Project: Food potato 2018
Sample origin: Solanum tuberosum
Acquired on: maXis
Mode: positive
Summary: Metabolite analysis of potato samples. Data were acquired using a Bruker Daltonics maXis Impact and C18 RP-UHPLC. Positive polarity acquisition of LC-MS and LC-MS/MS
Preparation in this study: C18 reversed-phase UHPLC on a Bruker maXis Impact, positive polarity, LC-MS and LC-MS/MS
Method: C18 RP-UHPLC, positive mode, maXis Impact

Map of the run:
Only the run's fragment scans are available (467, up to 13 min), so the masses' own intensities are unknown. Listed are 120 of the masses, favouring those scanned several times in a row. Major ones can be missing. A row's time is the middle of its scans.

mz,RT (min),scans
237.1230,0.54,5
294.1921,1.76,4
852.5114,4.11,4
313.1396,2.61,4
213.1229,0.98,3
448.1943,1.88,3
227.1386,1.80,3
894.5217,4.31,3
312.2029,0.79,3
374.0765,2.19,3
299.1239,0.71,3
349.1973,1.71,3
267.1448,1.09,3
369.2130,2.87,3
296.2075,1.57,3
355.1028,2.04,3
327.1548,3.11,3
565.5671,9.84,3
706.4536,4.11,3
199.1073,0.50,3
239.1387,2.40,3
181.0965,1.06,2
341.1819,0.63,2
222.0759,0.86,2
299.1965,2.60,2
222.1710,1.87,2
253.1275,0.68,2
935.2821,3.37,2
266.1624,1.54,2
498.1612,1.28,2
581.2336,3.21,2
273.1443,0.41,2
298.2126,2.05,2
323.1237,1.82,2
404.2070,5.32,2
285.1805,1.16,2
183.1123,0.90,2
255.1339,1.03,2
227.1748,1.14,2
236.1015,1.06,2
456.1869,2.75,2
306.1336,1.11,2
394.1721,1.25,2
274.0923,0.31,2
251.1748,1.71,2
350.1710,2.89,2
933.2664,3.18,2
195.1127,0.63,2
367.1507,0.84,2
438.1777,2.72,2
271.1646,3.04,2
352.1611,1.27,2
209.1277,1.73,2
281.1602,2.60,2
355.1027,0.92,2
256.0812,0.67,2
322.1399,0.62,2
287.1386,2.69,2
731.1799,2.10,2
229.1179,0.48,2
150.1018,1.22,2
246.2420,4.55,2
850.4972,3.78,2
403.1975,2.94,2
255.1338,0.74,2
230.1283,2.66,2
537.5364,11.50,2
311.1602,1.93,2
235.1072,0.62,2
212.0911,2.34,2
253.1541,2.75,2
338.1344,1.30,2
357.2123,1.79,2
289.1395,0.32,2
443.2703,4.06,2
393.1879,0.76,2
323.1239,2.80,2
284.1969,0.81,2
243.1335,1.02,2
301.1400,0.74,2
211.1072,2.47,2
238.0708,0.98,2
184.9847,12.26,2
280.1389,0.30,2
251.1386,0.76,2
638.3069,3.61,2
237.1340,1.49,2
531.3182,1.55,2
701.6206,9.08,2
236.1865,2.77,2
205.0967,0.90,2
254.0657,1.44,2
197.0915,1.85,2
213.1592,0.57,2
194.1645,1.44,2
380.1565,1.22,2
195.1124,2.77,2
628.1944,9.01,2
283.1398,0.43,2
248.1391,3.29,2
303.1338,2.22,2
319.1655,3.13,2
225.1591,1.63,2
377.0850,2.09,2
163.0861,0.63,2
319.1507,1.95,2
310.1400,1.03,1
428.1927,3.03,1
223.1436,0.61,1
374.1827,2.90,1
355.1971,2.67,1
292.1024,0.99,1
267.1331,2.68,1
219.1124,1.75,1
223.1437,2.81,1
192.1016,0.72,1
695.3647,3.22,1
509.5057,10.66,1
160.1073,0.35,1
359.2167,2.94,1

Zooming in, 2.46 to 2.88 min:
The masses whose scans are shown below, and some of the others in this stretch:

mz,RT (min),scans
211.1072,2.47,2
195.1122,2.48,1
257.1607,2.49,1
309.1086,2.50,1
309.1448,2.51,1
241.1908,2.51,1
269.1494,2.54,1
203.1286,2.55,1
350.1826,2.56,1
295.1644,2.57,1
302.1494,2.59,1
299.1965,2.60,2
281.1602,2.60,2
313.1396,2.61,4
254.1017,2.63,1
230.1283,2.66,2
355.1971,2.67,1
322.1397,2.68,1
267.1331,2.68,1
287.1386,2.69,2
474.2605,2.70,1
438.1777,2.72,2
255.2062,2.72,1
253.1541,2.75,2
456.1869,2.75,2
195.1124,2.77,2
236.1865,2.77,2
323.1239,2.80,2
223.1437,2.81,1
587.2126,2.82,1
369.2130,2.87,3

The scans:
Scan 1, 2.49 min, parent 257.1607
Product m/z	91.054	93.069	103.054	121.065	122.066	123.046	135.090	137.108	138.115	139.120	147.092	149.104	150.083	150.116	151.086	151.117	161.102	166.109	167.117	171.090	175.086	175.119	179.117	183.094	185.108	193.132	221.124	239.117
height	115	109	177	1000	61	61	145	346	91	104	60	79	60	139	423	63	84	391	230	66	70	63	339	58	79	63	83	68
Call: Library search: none. Ranked ion formulas (unconfirmed): C11H21N4O3+ 0.16. Fragments with one fitting formula: 103.054 C8H7+, 91.054 C7H7+.

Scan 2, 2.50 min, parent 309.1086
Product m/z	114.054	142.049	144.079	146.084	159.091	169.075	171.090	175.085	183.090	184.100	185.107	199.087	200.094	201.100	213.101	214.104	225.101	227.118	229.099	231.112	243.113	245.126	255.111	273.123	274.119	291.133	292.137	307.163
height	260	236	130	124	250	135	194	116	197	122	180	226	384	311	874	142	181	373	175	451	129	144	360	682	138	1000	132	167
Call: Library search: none. No confident formula. Fragments with one fitting formula: 159.091 C10H11N2+, 142.049 C6H8NO3+, 114.054 C5H8NO2+.

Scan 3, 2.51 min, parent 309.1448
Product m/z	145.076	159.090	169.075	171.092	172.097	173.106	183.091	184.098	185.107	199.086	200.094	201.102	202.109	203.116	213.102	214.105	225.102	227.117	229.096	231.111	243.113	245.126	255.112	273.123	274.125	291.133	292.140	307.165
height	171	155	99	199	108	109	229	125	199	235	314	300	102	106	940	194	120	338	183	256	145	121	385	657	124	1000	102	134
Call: Likely formula C15H20N2O5 ([M+H]+, ion C15H21N2O5+). This scan alone may not settle the call. Confidence 0.72.
Annotated peaks: 145.076 = C9H9N2+ | 159.090 = C10H11N2+ | 169.075 = C11H9N2+ | 171.092 = C11H11N2+ | 172.097 = C11H12N2+• | 173.106 = C11H13N2+ | 183.091 = C12H11N2+ | 184.098 = C12H12N2+• | 185.107 = C12H13N2+ | 199.086 = C12H11N2O+ | 200.094 = C12H12N2O+• | 201.102 = C12H13N2O+ | 202.109 = C12H14N2O+• | 203.116 = C12H15N2O+ | 213.102 = C13H13N2O+ | 225.102 = C14H13N2O+ | 227.117 = C14H15N2O+ | 229.096 = C13H13N2O2+ | 231.111 = C13H15N2O2+ | 243.113 = C14H15N2O2+ | 245.126 = C14H17N2O2+ | 255.112 = C15H15N2O2+ | 273.123 = C15H17N2O3+ | 291.133 = C15H19N2O4+ | 292.140 = C15H20N2O4+•

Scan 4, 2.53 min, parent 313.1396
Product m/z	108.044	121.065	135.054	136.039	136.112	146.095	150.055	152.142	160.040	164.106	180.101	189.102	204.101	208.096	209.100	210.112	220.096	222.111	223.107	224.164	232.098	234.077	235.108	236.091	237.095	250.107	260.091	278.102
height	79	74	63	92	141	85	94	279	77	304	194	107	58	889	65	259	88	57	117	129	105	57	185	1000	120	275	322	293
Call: Likely formula C14H20N2O6 ([M+H]+, ion C14H21N2O6+). Confidence 0.75.
Annotated peaks: 108.044 = C6H6NO+ | 121.065 = C8H9O+ | 135.054 = C7H7N2O+ | 136.039 = C7H6NO2+ | 136.112 = C9H14N+ | 146.095 = C10H12N+ | 150.055 = C8H8NO2+ | 152.142 = C10H18N+ | 164.106 = C10H14NO+ | 180.101 = C10H14NO2+ | 189.102 = C11H13N2O+ | 204.101 = C12H14NO2+ | 208.096 = C11H14NO3+ | 210.112 = C11H16NO3+ | 220.096 = C12H14NO3+ | 222.111 = C12H16NO3+ | 223.107 = C11H15N2O3+ | 236.091 = C12H14NO4+ | 250.107 = C13H16NO4+ | 260.091 = C14H14NO4+ | 278.102 = C14H16NO5+

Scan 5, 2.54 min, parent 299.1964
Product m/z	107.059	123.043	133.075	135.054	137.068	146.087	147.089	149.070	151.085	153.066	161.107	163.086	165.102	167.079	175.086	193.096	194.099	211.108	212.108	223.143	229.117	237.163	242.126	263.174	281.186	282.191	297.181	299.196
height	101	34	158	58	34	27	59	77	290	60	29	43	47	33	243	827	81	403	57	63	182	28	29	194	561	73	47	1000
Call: Best ion formula, uncertain: C15H27N2O4+. Confidence 0.59.
Annotated peaks: 107.059 = C6H7N2+ | 123.043 = C7H7O2+ | 133.075 = C8H9N2+ | 135.054 = C7H7N2O+ | 149.070 = C8H9N2O+ | 151.085 = C8H11N2O+ | 153.066 = C7H9N2O2+ | 163.086 = C9H11N2O+ | 165.102 = C9H13N2O+ | 211.108 = C10H15N2O3+ | 223.143 = C12H19N2O2+ | 229.117 = C10H17N2O4+ | 263.174 = C15H23N2O2+ | 281.186 = C15H25N2O3+ | 299.196 = C15H27N2O4+ precursor

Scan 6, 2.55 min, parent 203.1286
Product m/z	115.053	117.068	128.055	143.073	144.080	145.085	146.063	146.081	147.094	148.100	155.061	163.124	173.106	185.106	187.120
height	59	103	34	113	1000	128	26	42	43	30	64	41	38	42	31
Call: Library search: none. Ranked ion formulas (unconfirmed): C11H15N4+ 0.74. Top candidate: [M+H]+ of C11H14N4. Assuming C11H15N4+: assigned product ions: 144.080 C10H10N+, 117.068 C9H9+, 115.053 C9H7+.

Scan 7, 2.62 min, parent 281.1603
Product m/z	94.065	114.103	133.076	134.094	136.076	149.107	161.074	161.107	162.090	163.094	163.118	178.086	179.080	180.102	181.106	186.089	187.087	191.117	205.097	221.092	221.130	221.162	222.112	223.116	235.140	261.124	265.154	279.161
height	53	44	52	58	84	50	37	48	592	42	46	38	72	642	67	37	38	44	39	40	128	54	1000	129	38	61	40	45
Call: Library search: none. Ranked ion formulas (unconfirmed): C13H21N4O3+ 0.88. Top candidate: [M+H]+ of C13H20N4O3. Assuming C13H21N4O3+: assigned product ions: 222.112 C12H16NO3+, 221.092 C11H13N2O3+, 191.117 C11H15N2O+, 180.102 C10H14NO2+, 179.080 C9H11N2O2+, 163.118 C5H15N4O2+, 162.090 C10H12NO+, 161.107 C10H13N2+, 149.107 C9H13N2+, 136.076 C8H10NO+, 133.076 C8H9N2+, 94.065 C6H8N+.

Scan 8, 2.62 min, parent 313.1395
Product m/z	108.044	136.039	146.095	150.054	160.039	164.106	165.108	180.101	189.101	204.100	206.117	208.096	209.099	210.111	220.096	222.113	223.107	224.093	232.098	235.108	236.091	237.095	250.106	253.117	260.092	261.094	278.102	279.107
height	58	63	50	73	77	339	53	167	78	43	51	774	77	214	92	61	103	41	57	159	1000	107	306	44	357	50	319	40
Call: Likely formula C14H20N2O6 ([M+H]+, ion C14H21N2O6+). Confidence 0.75.
Annotated peaks: 108.044 = C6H6NO+ | 136.039 = C7H6NO2+ | 146.095 = C10H12N+ | 150.054 = C8H8NO2+ | 160.039 = C9H6NO2+ | 164.106 = C10H14NO+ | 180.101 = C10H14NO2+ | 189.101 = C11H13N2O+ | 204.100 = C12H14NO2+ | 206.117 = C12H16NO2+ | 208.096 = C11H14NO3+ | 210.111 = C11H16NO3+ | 220.096 = C12H14NO3+ | 223.107 = C11H15N2O3+ | 235.108 = C12H15N2O3+ | 236.091 = C12H14NO4+ | 250.106 = C13H16NO4+ | 253.117 = C12H17N2O4+ | 260.092 = C14H14NO4+ | 278.102 = C14H16NO5+

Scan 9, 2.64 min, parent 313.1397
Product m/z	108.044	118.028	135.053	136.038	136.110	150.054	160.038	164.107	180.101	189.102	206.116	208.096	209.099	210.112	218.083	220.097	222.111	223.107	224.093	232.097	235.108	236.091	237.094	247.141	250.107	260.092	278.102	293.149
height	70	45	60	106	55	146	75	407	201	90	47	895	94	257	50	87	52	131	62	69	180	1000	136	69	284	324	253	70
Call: Likely formula C14H20N2O6 ([M+H]+, ion C14H21N2O6+). Confidence 0.75.
Annotated peaks: 108.044 = C6H6NO+ | 118.028 = C7H4NO+ | 136.038 = C7H6NO2+ | 136.110 = C9H14N+ | 150.054 = C8H8NO2+ | 160.038 = C9H6NO2+ | 164.107 = C10H14NO+ | 180.101 = C10H14NO2+ | 189.102 = C11H13N2O+ | 206.116 = C12H16NO2+ | 208.096 = C11H14NO3+ | 210.112 = C11H16NO3+ | 220.097 = C12H14NO3+ | 222.111 = C12H16NO3+ | 223.107 = C11H15N2O3+ | 232.097 = C13H14NO3+ | 235.108 = C12H15N2O3+ | 236.091 = C12H14NO4+ | 250.107 = C13H16NO4+ | 260.092 = C14H14NO4+ | 278.102 = C14H16NO5+

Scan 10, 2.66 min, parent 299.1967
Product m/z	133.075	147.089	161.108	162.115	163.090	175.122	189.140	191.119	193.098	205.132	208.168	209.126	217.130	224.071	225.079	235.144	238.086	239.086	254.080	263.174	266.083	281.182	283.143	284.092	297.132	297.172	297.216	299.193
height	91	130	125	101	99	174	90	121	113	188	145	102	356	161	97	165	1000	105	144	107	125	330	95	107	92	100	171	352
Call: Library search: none. No confident formula. Losses from the precursor: 2 H2O to 263.174.

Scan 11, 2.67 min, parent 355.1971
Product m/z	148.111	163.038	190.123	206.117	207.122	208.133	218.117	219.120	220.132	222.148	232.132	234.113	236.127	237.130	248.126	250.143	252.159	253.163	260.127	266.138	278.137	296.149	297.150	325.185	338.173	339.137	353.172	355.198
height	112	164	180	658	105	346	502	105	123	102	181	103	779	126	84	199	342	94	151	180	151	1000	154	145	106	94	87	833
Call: Reads as calcium adduct ion (CaC16H33N3OS+). Confidence 0.53.

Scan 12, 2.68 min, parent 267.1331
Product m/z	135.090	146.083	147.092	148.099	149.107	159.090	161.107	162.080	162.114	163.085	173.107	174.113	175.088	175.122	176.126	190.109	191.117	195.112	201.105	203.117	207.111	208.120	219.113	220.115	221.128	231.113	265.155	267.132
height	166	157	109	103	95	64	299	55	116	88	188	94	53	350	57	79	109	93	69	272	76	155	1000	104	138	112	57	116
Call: Likely formula C13H18N2O4 ([M+H]+, ion C13H19N2O4+). Confidence 0.82. Class: Diazines.
Annotated peaks: 135.090 = C8H11N2+ | 146.083 = C9H10N2+• | 148.099 = C9H12N2+• | 149.107 = C9H13N2+ | 159.090 = C10H11N2+ | 161.107 = C10H13N2+ | 162.114 = C10H14N2+• | 163.085 = C9H11N2O+ | 173.107 = C11H13N2+ | 175.122 = C11H15N2+ | 191.117 = C11H15N2O+ | 195.112 = C10H15N2O2+ | 203.117 = C12H15N2O+ | 207.111 = C11H15N2O2+ | 208.120 = C11H16N2O2+• | 219.113 = C12H15N2O2+ | 221.128 = C12H17N2O2+ | 231.113 = C13H15N2O2+ | 267.132 = C13H19N2O4+ precursor

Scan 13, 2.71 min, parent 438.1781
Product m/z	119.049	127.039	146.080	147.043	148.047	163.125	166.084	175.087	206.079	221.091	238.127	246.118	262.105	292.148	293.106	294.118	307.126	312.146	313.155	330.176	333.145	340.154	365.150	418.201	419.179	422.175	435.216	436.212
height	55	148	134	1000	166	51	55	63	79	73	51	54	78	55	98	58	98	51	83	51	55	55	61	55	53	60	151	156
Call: Likely formula C21H24O9 ([M+NH4]+, ion C21H28NO9+). This scan alone may not settle the call. Confidence 0.72.
Annotated peaks: 119.049 = C8H7O+ | 127.039 = C6H7O3+ | 147.043 = C9H7O2+ | 206.079 = C11H12NO3+ | 238.127 = C9H20NO6+ | 262.105 = C14H16NO4+ | 294.118 = C11H20NO8+ | 340.154 = C20H22NO4+

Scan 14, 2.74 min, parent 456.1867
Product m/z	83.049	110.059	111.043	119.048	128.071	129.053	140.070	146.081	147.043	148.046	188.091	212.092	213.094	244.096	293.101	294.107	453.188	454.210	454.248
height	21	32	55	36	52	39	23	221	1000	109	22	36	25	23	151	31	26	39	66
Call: Likely formula C21H29NO10 ([M+H]+, ion C21H30NO10+). Confidence 0.73.
Annotated peaks: 111.043 = C6H7O2+ | 128.071 = C6H10NO2+ | 146.081 = C6H12NO3+ | 147.043 = C9H7O2+ | 293.101 = C15H17O6+

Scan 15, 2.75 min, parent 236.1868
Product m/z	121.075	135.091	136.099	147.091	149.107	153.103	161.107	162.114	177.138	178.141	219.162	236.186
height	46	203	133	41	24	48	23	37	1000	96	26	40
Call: Composition C12H22N5+; not identified further. Confidence 1.00.
Annotated peaks: 121.075 = C7H9N2+ | 135.091 = C8H11N2+ | 136.099 = C8H12N2+• | 177.138 = C11H17N2+ | 236.186 = C12H22N5+ precursor

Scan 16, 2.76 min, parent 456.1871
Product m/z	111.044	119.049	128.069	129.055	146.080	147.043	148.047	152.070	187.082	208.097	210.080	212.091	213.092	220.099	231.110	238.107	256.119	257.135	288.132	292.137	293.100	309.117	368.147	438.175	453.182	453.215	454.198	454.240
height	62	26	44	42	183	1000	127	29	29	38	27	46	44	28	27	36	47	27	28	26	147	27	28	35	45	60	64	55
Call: Likely formula C21H29NO10 ([M+H]+, ion C21H30NO10+). Confidence 0.72.
Annotated peaks: 111.044 = C6H7O2+ | 128.069 = C6H10NO2+ | 129.055 = C6H9O3+ | 146.080 = C6H12NO3+ | 147.043 = C9H7O2+ | 212.091 = C10H14NO4+ | 293.100 = C15H17O6+

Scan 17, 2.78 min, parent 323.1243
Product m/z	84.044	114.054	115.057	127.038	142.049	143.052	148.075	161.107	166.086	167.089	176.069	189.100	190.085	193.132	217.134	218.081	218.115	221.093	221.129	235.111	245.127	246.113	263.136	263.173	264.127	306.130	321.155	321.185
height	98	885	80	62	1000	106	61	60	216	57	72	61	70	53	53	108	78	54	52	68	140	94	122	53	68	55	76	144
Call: Likely formula C15H18N2O6 ([M+H]+, ion C15H19N2O6+). Confidence 0.84.
Annotated peaks: 84.044 = C4H6NO+ | 114.054 = C5H8NO2+ | 127.038 = C6H7O3+ | 142.049 = C6H8NO3+ | 148.075 = C9H10NO+ | 161.107 = C10H13N2+ | 166.086 = C9H12NO2+ | 176.069 = C10H10NO2+ | 190.085 = C11H12NO2+ | 193.132 = C11H17N2O+ | 217.134 = C13H17N2O+ | 218.081 = C12H12NO3+ | 218.115 = C13H16NO2+ | 245.127 = C14H17N2O2+

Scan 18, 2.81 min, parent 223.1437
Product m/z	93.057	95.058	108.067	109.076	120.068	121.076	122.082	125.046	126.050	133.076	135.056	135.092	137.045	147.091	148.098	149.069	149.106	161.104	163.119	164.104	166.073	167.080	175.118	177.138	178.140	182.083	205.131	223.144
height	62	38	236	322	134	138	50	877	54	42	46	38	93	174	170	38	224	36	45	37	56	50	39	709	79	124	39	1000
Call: Composition C12H19N2O2+; not identified further. Confidence 1.00.
Annotated peaks: 108.067 = C6H8N2+• | 109.076 = C6H9N2+ | 120.068 = C7H8N2+• | 121.076 = C7H9N2+ | 125.046 = C6H7NO2+• | 133.076 = C8H9N2+ | 135.092 = C8H11N2+ | 148.098 = C9H12N2+• | 149.069 = C8H9N2O+ | 149.106 = C9H13N2+ | 167.080 = C8H11N2O2+ | 177.138 = C11H17N2+ | 205.131 = C12H17N2O+ | 223.144 = C12H19N2O2+ precursor

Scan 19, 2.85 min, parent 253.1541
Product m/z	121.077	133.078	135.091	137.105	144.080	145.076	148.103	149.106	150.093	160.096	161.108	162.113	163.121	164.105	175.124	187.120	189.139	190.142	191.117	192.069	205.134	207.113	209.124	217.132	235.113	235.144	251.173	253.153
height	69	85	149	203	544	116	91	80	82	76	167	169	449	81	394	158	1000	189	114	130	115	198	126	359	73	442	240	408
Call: Likely formula C13H20N2O3 ([M+H]+, ion C13H21N2O3+).

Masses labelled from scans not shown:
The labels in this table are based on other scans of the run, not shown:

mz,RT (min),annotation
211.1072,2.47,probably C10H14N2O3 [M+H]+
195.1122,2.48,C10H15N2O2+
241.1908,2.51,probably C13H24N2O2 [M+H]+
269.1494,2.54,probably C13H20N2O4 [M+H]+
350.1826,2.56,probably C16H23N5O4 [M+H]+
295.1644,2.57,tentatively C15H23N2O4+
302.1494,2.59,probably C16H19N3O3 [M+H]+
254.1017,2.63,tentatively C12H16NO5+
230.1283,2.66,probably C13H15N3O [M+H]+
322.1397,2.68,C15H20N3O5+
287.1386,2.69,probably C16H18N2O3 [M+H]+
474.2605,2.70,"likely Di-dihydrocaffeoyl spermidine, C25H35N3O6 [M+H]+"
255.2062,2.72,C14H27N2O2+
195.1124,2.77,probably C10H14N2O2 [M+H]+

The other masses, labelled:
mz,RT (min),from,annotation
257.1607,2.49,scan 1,unknown
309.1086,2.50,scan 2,unknown
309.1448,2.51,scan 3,probably C15H20N2O5 [M+H]+
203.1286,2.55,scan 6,unknown
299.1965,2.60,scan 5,tentatively C15H27N2O4+
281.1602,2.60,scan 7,unknown
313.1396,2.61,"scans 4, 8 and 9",probably C14H20N2O6 [M+H]+
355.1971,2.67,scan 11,probably a calcium adduct ion
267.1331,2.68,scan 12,probably C13H18N2O4 [M+H]+
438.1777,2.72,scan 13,probably C21H24O9 [M+NH4]+
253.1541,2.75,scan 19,probably C13H20N2O3 [M+H]+
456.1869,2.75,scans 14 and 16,probably C21H29NO10 [M+H]+
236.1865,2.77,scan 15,C12H22N5+
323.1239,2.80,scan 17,probably C15H18N2O6 [M+H]+
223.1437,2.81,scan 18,C12H19N2O2+
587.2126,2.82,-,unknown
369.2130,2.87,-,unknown